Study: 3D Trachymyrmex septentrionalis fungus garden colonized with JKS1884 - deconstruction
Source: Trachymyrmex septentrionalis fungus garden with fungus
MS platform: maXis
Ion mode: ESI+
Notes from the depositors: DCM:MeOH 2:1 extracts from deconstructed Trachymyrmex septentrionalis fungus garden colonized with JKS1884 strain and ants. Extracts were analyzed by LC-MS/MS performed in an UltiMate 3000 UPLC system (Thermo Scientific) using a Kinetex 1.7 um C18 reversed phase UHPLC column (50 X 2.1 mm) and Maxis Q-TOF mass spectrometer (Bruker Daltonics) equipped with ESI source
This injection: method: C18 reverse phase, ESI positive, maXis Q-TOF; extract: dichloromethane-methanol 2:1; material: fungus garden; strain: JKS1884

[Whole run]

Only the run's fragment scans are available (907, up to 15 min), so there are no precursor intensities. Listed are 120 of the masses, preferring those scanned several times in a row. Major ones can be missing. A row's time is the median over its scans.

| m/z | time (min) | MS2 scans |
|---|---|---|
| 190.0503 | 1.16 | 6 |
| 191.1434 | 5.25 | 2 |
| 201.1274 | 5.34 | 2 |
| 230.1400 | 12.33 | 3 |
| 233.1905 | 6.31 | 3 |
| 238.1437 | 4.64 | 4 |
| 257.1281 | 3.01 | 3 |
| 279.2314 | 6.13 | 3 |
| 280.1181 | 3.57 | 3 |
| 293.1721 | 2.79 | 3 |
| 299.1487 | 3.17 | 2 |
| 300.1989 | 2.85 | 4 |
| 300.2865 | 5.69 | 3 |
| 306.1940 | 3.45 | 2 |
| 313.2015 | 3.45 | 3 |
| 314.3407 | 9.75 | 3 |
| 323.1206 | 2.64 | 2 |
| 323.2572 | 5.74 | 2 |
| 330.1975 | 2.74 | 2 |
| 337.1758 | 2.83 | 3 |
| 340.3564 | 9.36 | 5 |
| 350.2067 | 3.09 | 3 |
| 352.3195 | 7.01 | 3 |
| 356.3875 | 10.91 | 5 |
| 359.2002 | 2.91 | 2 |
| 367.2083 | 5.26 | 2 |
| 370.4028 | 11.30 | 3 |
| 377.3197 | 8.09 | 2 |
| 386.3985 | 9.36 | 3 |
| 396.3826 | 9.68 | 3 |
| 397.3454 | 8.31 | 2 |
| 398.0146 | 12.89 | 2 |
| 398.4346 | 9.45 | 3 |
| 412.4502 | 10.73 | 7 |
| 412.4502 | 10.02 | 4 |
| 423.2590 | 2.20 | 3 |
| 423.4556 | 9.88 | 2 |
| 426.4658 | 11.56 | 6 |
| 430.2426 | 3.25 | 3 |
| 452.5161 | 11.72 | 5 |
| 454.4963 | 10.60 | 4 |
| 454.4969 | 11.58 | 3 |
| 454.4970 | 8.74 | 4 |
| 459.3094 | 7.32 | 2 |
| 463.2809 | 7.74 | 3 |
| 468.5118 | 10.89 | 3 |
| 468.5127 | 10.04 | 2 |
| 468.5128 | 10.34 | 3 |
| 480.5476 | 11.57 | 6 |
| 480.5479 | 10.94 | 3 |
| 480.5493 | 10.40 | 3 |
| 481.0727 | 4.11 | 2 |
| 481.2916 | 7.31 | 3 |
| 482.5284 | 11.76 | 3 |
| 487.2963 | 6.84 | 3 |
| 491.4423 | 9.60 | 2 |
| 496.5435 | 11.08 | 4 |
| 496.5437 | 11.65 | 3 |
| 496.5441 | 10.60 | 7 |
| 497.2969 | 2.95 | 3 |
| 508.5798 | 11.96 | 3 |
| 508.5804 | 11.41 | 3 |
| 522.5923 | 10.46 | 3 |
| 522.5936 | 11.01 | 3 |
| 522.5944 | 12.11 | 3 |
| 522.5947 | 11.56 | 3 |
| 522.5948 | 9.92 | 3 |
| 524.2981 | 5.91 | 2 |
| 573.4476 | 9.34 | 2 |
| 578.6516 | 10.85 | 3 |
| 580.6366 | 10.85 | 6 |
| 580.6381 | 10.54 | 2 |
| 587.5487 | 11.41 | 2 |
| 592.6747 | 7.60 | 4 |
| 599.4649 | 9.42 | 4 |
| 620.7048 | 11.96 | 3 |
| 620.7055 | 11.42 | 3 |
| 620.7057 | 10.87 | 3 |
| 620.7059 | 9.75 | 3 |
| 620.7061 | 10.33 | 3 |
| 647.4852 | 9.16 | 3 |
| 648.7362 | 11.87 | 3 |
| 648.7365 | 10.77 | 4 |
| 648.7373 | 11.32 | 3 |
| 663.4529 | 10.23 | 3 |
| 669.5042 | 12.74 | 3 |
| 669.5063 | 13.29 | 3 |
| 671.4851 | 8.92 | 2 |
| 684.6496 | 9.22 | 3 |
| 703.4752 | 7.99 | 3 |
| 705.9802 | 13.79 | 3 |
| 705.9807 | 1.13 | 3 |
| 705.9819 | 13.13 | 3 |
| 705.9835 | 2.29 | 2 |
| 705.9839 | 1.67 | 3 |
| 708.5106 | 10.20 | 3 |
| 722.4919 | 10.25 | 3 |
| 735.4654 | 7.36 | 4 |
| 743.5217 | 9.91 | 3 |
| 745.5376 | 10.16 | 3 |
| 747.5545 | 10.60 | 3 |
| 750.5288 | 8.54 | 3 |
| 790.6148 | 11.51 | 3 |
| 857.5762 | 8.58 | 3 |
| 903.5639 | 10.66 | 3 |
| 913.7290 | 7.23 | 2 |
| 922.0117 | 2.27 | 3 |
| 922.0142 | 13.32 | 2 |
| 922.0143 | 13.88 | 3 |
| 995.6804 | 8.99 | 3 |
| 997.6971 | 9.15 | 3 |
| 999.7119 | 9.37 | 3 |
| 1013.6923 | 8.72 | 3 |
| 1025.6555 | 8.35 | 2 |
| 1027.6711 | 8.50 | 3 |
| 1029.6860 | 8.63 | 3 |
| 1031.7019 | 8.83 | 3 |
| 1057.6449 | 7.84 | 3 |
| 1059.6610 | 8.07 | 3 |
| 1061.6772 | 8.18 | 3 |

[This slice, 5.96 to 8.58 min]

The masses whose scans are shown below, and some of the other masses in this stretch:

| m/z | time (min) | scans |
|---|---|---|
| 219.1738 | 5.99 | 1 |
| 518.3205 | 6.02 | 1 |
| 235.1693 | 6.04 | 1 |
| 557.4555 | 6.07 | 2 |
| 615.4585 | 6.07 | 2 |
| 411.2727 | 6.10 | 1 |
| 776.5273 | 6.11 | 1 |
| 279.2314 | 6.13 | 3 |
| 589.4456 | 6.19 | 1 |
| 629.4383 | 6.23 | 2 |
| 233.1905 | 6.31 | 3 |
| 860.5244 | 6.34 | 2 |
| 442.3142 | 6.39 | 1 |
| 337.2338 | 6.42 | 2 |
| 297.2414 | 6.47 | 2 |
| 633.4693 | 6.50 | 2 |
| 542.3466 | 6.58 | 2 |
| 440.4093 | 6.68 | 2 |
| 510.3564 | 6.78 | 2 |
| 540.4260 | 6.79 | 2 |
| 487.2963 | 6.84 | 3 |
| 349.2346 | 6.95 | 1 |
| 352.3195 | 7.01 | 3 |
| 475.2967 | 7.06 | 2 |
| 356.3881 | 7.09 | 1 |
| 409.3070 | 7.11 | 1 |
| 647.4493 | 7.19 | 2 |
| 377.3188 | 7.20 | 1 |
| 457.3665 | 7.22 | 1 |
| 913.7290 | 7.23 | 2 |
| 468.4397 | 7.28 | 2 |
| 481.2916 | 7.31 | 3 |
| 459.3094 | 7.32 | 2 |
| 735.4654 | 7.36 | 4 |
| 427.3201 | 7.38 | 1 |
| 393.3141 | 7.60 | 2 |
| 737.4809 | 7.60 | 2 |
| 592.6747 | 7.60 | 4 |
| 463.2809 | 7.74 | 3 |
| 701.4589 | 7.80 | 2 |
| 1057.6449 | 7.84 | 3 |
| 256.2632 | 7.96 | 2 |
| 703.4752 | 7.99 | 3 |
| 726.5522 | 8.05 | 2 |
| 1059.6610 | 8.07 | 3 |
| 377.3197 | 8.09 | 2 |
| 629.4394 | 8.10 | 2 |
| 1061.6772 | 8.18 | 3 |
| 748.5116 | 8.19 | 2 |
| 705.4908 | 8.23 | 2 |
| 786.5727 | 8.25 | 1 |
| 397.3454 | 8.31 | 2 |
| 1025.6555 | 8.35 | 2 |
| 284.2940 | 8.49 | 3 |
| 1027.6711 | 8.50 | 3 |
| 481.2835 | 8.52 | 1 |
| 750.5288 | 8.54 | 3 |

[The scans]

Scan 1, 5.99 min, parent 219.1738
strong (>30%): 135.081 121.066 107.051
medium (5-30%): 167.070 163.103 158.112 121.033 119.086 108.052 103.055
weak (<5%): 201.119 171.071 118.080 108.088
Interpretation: Best ion formula, uncertain: C15H23O+. This scan alone may not settle the call.

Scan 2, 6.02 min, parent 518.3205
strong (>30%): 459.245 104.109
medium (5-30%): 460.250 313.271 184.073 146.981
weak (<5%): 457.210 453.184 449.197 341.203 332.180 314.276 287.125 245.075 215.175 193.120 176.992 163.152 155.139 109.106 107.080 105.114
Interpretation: The ion is C24H50NNaO7P+. This scan alone may not settle the call.

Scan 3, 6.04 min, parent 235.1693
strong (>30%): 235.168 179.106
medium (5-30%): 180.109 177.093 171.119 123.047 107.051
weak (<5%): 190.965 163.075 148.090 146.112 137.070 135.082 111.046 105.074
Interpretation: Likely formula C15H22O2 ([M+H]+, ion C15H23O2+). This scan alone may not settle the call.
Candidates for C15H22O2 [M+H]+, with the chance of each: CCc1ccc(C(=O)OC(CC)C(C)C)cc1, p=0.15; something else, p=0.85
Fragment ions: m/z 235.168 C15H23O2+ precursor; m/z 179.106 C11H15O2+

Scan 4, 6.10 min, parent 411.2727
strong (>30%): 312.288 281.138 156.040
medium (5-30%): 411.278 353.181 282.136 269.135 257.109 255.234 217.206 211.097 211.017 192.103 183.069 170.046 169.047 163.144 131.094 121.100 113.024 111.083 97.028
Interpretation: Fragments with one fitting formula: 163.144 C7H19N2O2+, 113.024 C5H5O3+.

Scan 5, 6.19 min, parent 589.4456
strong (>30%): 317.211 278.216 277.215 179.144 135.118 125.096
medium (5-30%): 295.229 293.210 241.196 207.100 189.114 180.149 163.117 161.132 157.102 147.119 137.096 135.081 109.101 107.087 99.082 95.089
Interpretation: The ion is C36H61O6+. This scan alone may not settle the call.

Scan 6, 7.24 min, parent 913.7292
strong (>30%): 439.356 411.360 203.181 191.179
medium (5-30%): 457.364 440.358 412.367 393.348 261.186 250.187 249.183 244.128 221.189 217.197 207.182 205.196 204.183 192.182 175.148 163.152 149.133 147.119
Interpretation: Best ion formula, uncertain: C60H97O6+. Another ion of the same compound would help confirm this.

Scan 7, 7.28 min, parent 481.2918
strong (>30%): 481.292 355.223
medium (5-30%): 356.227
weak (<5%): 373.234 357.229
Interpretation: Likely formula C28H42O5 ([M+Na]+, ion C28H42NaO5+).
Fragment ions: m/z 481.292 C28H42NaO5+ precursor; m/z 355.223 C21H32NaO3+

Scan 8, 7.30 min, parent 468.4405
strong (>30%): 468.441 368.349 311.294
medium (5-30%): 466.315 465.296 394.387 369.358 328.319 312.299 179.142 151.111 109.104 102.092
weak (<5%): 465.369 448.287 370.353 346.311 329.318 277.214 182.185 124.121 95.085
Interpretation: Best ion formula, uncertain: C29H58NO3+. The call may need more than this one scan.

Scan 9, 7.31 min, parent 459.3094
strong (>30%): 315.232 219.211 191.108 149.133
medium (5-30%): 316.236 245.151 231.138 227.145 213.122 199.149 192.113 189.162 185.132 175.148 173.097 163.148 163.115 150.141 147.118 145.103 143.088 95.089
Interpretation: Appears at about the same time as scan 7, and together they fit one molecule, C28H42O5, as [M+Na]+ there and [M+H]+ here. That would make the ion C28H43O5+.
Candidates for C28H42O5 [M+H]+, with the chance of each: Chaxine B, CC(C)C(C)C=CC(C)C1CCC2C(=CC(=O)OC3(C)CCC(O)CC3=O)C(=O)CCC21C, p=0.19; something else, p=0.81
Fragment ions: m/z 315.232 C21H31O2+; m/z 231.138 C15H19O2+; m/z 219.211 C16H27+; m/z 199.149 C15H19+; m/z 191.108 C12H15O2+; m/z 175.148 C13H19+; m/z 173.097 C12H13O+; m/z 163.148 C12H19+; m/z 149.133 C11H17+; m/z 147.118 C11H15+

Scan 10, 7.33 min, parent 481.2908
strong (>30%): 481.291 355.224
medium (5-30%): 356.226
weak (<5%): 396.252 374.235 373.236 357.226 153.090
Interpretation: Likely formula C28H42O5 ([M+Na]+, ion C28H42NaO5+).
Fragment ions: m/z 481.291 C28H42NaO5+ precursor; m/z 355.224 C21H32NaO3+

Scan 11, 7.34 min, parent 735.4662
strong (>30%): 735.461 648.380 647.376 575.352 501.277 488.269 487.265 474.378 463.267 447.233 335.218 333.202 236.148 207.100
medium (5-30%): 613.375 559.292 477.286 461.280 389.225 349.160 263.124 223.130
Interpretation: Best ion formula, uncertain: C39H68NaO11+.

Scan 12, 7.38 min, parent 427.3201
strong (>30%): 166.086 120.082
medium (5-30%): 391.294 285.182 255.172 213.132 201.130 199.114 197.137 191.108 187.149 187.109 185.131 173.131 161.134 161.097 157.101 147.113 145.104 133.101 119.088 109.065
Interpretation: Fragments with one fitting formula: 157.101 C12H13+, 147.113 C6H15N2O2+, 133.101 C10H13+, 109.065 C7H9O+.

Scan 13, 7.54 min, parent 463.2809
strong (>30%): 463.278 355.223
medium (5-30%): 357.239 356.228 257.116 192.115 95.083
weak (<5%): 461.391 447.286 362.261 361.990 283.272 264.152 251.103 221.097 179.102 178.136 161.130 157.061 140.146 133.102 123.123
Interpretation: Fragments with one fitting formula: 157.061 C6H9N2O3+, 133.102 C10H13+.

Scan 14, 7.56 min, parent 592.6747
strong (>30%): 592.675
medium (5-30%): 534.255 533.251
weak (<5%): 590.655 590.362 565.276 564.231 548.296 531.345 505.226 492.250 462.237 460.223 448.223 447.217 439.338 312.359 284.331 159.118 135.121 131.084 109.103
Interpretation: The ion is C41H86N+. This scan alone may not settle the call.

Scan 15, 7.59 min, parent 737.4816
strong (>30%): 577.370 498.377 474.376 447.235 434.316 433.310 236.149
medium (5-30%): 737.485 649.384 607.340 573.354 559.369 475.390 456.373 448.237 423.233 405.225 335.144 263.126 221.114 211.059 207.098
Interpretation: No confident match or formula.

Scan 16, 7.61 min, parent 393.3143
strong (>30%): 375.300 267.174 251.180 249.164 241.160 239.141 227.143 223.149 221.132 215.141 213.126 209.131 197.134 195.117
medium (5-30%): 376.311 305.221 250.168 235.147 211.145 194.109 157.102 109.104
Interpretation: Best ion formula, uncertain: C28H41O+.
Fragment ions: m/z 376.311 C28H40+•; m/z 267.174 C19H23O+; m/z 251.180 C19H23+; m/z 249.164 C19H21+; m/z 241.160 C17H21O+; m/z 227.143 C16H19O+; m/z 223.149 C17H19+; m/z 221.132 C17H17+; m/z 197.134 C15H17+; m/z 195.117 C15H15+; m/z 194.109 C15H14+•; m/z 157.102 C12H13+

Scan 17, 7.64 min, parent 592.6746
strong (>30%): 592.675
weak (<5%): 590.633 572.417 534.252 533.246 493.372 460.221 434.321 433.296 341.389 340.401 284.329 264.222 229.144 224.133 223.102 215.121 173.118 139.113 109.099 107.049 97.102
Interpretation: Best ion formula, uncertain: C41H86N+. This scan alone may not settle the call.

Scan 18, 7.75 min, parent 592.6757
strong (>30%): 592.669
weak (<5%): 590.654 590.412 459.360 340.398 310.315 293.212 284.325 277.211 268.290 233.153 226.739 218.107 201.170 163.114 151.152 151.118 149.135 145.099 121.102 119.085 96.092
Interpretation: Fragments with one fitting formula: 121.102 C9H13+, 119.085 C9H11+.

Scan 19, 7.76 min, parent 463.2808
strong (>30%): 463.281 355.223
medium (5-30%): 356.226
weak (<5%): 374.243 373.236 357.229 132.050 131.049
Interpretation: Likely formula C28H40O4 ([M+Na]+, ion C28H40NaO4+).
Candidates for C28H40O4 [M+Na]+, with the chance of each: Jiangxienone, CC(C)C(C)C=CC(C)C1CCC2C(=CC(=O)OC3(C)CCC=CC3=O)C(=O)CCC21C, p=0.48; something else, p=0.52
Fragment ions: m/z 463.281 C28H40NaO4+ precursor; m/z 355.223 C21H32NaO3+

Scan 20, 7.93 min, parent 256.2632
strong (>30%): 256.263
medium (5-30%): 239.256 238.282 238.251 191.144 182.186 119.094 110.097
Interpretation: Best ion formula, uncertain: C16H34NO+.

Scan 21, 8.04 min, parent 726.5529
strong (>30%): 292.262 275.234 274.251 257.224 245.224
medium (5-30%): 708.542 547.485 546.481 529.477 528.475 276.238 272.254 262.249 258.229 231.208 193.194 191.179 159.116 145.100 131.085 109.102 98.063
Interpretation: The ion is C41H76NO9+.

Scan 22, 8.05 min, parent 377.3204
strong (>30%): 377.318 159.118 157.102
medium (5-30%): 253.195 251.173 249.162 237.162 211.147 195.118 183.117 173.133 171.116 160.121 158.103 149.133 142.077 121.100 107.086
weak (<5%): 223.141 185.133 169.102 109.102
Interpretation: Candidate ion formulas, none certain: C28H41+, score 0.75. If C28H41+: peaks explained: 253.195 C19H25+, 195.118 C15H15+, 185.133 C14H17+, 183.117 C14H15+, 173.133 C13H17+, 171.116 C13H15+, 169.102 C13H13+, 159.118 C12H15+, 157.102 C12H13+, 149.133 C11H17+, 109.102 C8H13+, 107.086 C8H11+.

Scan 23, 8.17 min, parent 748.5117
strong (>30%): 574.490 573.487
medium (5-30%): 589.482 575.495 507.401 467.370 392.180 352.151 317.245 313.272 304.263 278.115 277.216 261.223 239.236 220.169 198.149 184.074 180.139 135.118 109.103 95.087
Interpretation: Likely formula C39H74NO10P ([M+H]+, ion C39H75NO10P+).
Fragment ions: m/z 589.482 C37H65O5+; m/z 573.487 C37H65O4+; m/z 352.151 C14H27NO7P+; m/z 313.272 C19H37O3+; m/z 304.263 C20H34NO+; m/z 278.115 C11H21NO5P+; m/z 277.216 C18H29O2+; m/z 261.223 C18H29O+; m/z 239.236 C16H31O+; m/z 220.169 C14H22NO+; m/z 198.149 C11H20NO2+; m/z 184.074 C5H15NO4P+; m/z 180.139 C11H18NO+; m/z 135.118 C10H15+

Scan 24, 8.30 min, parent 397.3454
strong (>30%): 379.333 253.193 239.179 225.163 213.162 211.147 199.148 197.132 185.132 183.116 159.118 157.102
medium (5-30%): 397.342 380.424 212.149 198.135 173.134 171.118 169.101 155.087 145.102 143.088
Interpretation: Best ion formula, uncertain: C28H45O+. Another ion of the same compound would help confirm this.

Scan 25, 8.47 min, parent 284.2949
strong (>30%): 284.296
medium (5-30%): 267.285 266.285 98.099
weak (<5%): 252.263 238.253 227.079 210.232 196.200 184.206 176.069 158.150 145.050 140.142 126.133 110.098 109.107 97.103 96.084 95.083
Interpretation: The ion is C18H38NO+. This scan alone may not settle the call.

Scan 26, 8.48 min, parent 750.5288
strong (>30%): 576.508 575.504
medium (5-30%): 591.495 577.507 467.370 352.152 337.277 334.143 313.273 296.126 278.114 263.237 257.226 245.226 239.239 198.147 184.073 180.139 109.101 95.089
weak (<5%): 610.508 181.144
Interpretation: Best ion formula, uncertain: C39H77NO10P+. This scan alone may not settle the call.
Fragment ions: m/z 575.504 C37H67O4+; m/z 352.152 C14H27NO7P+; m/z 313.273 C19H37O3+; m/z 296.126 C11H23NO6P+; m/z 278.114 C11H21NO5P+; m/z 263.237 C18H31O+; m/z 257.226 C19H29+; m/z 245.226 C18H29+; m/z 239.239 C16H31O+; m/z 184.073 C5H15NO4P+; m/z 180.139 C11H18NO+; m/z 109.101 C8H13+

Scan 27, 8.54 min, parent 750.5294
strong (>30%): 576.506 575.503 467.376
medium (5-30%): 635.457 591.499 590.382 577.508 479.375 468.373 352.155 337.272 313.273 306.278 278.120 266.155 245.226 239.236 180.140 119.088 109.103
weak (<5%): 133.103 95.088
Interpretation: Best ion formula, uncertain: C39H77NO10P+.
Fragment ions: m/z 591.499 C37H67O5+; m/z 590.382 C30H57NO8P+; m/z 575.503 C37H67O4+; m/z 479.375 C29H51O5+; m/z 467.376 C28H51O5+; m/z 337.272 C21H37O3+; m/z 313.273 C19H37O3+; m/z 306.278 C20H36NO+; m/z 278.120 C18H16NO2+; m/z 266.155 C18H20NO+; m/z 245.226 C18H29+; m/z 239.236 C16H31O+

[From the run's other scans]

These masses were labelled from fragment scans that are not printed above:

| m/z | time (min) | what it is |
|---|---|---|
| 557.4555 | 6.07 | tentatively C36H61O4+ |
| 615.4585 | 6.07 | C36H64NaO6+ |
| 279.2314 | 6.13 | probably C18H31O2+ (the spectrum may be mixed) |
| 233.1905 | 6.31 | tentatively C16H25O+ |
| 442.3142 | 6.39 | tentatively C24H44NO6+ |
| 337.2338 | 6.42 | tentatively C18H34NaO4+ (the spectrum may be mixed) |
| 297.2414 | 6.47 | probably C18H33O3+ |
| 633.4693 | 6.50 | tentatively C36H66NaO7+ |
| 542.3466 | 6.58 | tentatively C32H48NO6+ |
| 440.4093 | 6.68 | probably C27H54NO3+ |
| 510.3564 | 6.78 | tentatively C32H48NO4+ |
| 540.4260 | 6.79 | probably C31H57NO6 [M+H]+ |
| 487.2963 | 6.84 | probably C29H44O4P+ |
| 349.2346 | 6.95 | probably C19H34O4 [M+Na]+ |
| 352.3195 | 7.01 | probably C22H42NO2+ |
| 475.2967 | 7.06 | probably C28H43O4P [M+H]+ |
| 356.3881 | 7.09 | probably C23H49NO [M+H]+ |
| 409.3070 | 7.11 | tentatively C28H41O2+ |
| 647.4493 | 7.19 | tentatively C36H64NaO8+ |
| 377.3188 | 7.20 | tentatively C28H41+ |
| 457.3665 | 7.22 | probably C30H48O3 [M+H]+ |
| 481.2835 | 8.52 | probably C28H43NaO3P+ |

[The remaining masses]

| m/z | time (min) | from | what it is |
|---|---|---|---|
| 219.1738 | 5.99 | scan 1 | tentatively C15H23O+ |
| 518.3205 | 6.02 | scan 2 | probably C24H50NNaO7P+ |
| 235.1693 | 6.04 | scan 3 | probably C15H22O2 [M+H]+ |
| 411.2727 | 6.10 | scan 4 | unknown |
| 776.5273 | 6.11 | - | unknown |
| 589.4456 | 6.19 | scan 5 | probably C36H61O6+ |
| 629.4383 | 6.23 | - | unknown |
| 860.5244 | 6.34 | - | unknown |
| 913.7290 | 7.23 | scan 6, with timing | probably [2M+H]+ of the molecule that gives 457.3665 (C30H48O3) |
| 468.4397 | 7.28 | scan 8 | tentatively C29H58NO3+ |
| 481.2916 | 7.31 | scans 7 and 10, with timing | probably [M+Na]+ of the molecule that gives 459.3094 (C28H42O5) |
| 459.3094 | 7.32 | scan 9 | probably C28H42O5 [M+H]+ |
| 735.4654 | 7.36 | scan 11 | tentatively C39H68NaO11+ |
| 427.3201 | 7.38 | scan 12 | unknown |
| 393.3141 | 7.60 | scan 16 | tentatively C28H41O+ |
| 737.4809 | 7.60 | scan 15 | unknown |
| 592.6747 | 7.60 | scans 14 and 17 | probably C41H86N+ |
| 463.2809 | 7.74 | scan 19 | probably C28H40O4 [M+Na]+ |
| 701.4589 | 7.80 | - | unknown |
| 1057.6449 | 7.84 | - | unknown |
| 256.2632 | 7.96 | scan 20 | tentatively C16H34NO+ |
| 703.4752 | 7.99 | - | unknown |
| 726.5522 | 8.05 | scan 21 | probably C41H76NO9+ |
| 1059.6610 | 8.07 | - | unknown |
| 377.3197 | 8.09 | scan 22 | unknown |
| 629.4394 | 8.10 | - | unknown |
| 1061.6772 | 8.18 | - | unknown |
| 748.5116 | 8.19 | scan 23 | probably C39H74NO10P [M+H]+ |
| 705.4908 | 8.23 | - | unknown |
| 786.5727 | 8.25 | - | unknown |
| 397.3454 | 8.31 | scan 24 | tentatively C28H45O+ |
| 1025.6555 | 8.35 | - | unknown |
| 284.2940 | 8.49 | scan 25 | probably C18H38NO+ |
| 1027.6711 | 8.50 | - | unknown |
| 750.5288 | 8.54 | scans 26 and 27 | tentatively C39H77NO10P+ |

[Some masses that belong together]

- At 7.22 min, 2 masses probably come from one molecule, C30H48O3: 457.3665 [M+H]+ and 913.7290 [2M+H]+.
- At 7.32 min, 2 masses probably come from one molecule, C28H42O5: 459.3094 [M+H]+ and 481.2916 [M+Na]+.